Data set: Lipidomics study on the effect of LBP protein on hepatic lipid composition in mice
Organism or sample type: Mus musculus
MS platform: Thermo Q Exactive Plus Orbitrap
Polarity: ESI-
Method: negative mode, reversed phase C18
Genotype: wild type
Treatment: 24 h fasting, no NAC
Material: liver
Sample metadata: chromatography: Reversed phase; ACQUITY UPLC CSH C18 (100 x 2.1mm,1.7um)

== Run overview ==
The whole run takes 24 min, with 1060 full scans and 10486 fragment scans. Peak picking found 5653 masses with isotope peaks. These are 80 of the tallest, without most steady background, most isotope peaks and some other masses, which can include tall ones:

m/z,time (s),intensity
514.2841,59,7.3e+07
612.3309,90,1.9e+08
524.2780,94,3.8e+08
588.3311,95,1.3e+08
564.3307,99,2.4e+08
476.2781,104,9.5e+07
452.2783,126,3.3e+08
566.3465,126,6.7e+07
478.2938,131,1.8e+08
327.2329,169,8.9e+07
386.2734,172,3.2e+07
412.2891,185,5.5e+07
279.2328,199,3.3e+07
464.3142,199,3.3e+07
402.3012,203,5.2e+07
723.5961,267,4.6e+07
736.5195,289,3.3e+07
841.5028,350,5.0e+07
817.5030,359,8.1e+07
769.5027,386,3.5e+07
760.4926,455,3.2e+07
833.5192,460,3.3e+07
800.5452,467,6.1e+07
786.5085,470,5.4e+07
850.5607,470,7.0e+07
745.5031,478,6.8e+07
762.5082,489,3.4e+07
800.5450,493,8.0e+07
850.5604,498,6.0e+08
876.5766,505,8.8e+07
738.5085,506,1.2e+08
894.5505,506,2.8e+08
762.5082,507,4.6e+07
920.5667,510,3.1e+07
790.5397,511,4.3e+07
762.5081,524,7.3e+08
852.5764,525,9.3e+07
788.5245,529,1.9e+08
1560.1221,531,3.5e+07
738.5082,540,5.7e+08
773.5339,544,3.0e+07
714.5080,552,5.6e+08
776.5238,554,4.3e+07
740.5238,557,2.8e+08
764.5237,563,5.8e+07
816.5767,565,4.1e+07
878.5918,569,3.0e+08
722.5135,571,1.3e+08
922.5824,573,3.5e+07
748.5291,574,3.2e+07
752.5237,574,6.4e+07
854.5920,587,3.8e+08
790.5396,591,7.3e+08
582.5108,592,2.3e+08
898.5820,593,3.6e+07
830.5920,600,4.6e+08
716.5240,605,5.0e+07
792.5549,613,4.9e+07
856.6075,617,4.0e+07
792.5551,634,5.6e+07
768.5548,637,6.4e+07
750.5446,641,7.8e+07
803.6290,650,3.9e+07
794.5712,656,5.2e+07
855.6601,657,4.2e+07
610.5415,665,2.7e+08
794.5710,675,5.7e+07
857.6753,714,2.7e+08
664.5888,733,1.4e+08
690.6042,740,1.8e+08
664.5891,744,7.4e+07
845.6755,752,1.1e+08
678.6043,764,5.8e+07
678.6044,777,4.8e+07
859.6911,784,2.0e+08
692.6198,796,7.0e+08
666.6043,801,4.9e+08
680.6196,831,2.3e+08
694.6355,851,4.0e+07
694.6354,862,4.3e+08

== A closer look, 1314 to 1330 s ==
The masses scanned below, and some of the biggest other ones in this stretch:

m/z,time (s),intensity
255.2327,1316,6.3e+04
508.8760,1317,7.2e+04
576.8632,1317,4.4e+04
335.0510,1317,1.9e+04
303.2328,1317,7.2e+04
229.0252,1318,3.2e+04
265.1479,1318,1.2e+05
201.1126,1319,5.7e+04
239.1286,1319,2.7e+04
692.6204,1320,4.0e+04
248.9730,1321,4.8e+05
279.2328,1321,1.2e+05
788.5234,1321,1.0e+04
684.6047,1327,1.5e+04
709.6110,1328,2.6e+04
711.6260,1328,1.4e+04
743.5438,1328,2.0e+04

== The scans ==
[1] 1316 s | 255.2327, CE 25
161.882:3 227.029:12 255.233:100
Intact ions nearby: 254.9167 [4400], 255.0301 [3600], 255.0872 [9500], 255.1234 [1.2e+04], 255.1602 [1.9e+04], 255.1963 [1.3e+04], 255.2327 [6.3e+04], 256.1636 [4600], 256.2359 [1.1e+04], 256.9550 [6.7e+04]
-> Tentative composition C16H31O2-. A better scan would help confirm this.

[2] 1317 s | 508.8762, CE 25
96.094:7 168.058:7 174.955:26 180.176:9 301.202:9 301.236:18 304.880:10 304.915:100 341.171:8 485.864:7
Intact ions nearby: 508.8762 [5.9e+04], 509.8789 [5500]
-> Reads as inorganic or metal-containing ion. (p = 0.80)

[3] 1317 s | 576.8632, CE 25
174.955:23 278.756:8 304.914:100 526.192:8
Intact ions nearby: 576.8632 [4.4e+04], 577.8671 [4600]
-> Reads as inorganic or metal-containing ion. (p = 0.65)

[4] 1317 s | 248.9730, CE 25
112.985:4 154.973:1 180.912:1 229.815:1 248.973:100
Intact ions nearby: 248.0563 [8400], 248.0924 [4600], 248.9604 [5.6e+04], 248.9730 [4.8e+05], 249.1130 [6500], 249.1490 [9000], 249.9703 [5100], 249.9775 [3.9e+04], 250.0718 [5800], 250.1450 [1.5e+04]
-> Reads as inorganic or metal-containing ion. (p = 0.65)

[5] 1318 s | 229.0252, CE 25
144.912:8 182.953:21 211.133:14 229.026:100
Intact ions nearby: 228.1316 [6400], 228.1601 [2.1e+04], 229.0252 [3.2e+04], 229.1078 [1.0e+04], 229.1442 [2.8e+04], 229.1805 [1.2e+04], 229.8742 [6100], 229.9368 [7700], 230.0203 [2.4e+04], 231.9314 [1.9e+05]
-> Reads as inorganic or metal-containing ion. A better scan would help confirm this. (p = 0.78) The spectrum may be mixed.

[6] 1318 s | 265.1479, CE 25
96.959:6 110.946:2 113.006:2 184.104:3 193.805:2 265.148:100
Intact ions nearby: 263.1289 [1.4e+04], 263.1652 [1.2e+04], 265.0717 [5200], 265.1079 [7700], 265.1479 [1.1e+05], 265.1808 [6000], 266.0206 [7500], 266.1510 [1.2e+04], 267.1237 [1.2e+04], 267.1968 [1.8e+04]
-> Tentative composition C12H25O4S-.

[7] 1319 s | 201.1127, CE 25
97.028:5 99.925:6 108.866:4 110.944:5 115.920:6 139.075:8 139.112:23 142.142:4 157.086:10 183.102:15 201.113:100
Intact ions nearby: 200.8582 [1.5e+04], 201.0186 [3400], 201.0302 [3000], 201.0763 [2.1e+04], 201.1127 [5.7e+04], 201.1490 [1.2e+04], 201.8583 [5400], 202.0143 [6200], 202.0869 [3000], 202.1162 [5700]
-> The ion is C10H17O4-. A better scan would help confirm this.

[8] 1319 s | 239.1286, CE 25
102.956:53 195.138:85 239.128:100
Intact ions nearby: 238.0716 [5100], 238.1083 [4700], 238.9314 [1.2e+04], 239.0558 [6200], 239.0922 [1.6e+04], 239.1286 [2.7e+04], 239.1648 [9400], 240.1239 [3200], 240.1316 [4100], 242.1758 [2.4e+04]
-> The ion is C13H19O4-. A better scan would help confirm this. (p = 0.94) The spectrum may be mixed.
Peaks: 195.138 = C12H19O2-; 239.128 = precursor

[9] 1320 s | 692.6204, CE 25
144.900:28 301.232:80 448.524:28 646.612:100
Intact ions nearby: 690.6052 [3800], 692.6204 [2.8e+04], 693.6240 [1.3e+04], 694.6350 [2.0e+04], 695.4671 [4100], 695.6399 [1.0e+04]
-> The ion is C43H82NO5-.

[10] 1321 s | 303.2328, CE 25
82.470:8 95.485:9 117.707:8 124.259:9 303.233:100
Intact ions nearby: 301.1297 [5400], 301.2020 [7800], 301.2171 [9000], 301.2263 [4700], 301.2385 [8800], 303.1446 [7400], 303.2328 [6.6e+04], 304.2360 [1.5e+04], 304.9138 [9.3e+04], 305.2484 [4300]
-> Tentative composition C20H31O2-. A better scan would help confirm this.

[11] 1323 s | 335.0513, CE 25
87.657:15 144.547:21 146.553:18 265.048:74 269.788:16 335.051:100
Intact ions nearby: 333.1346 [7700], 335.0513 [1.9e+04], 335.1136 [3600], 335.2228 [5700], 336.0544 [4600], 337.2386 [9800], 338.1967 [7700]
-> [M-H]- of C15H10F6O2; best candidate, uncertain: Bisphenol AF, Oc1ccc(C(c2ccc(O)cc2)(C(F)(F)F)C(F)(F)F)cc1. A better scan would help confirm this. (p = 0.67).
Peaks: 265.048 = C14H8F3O2-; 335.051 = precursor
Ranked candidates for C15H10F6O2 [M-H]-: Bisphenol AF, Oc1ccc(C(c2ccc(O)cc2)(C(F)(F)F)C(F)(F)F)cc1 0.67; Oc1ccccc1C(c1ccccc1O)(C(F)(F)F)C(F)(F)F 0.05; other 0.28

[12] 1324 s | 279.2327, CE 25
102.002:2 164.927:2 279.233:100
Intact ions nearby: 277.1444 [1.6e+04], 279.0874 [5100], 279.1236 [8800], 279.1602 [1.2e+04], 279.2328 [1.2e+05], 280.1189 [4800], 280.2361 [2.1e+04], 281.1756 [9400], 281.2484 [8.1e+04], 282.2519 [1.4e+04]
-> Tentative composition C18H31O2-. A better scan would help confirm this.

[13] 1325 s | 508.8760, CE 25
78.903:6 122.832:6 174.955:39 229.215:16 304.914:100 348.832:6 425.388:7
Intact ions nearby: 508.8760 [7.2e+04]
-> Reads as inorganic or metal-containing ion. (p = 0.65)

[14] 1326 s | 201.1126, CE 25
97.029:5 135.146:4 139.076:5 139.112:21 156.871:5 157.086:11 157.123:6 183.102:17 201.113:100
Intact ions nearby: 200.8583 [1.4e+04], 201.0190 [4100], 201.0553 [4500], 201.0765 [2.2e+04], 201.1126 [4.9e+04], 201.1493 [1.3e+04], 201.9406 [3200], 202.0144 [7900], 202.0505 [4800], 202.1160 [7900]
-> Tentative composition C10H17O4-. (p = 0.69) The spectrum may be mixed.
Peaks: 97.029 = C5H5O2-; 139.076 = C8H11O2-; 139.112 = C9H15O-; 157.123 = C9H17O2-; 183.102 = C10H15O3-; 201.113 = precursor

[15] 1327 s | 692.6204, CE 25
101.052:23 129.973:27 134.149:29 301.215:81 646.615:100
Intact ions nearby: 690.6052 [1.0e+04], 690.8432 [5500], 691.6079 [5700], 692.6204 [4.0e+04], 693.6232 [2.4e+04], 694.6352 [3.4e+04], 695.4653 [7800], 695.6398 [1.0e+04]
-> The ion is C43H82NO5-.

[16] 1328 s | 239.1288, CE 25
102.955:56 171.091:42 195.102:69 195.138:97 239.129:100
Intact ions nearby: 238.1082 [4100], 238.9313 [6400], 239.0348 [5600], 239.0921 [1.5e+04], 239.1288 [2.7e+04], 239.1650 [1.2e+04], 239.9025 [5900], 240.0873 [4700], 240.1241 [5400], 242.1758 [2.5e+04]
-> Likely formula C13H20O4 ([M-H]-, ion C13H19O4-). (p = 0.73) The spectrum may be mixed.
Peaks: 195.102 = C11H15O3-; 195.138 = C12H19O2-; 239.129 = precursor
Ranked candidates for C13H20O4 [M-H]-: 1,5-diethyl-3-methylcyclohex-4-ene-1,3-dicarboxylic acid, CCC1=CC(C)(C(=O)O)CC(CC)(C(=O)O)C1 0.06; 3-butyl-1-methylcyclohex-4-ene-1,3-dicarboxylic acid, CCCCC1(C(=O)O)C=CCC(C)(C(=O)O)C1 0.05; other 0.89

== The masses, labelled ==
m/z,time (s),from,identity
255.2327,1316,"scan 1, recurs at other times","tentatively C16H31O2- (perhaps background, or a peak's tail)"
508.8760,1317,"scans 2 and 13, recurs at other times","probably an inorganic or metal-containing ion (perhaps background, or a peak's tail)"
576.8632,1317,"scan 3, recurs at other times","probably an inorganic or metal-containing ion (perhaps background, or a peak's tail)"
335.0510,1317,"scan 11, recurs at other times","tentatively Bisphenol AF, C15H10F6O2 [M-H]-, usually a lab contaminant (perhaps background, or a peak's tail)"
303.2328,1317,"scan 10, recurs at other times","tentatively C20H31O2- (perhaps background, or a peak's tail)"
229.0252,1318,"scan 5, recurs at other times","probably an inorganic or metal-containing ion (perhaps background, or a peak's tail)"
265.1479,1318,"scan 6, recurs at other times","tentatively C12H25O4S- (perhaps background, or a peak's tail)"
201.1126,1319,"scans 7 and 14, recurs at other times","probably C10H17O4- (perhaps background, or a peak's tail)"
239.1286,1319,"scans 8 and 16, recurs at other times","probably C13H20O4 [M-H]- (the spectrum may be mixed) (perhaps background, or a peak's tail)"
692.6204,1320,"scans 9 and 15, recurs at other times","probably C43H82NO5- (perhaps background, or a peak's tail)"
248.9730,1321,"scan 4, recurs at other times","probably an inorganic or metal-containing ion (perhaps background, or a peak's tail)"
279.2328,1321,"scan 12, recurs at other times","tentatively C18H31O2- (perhaps background, or a peak's tail)"
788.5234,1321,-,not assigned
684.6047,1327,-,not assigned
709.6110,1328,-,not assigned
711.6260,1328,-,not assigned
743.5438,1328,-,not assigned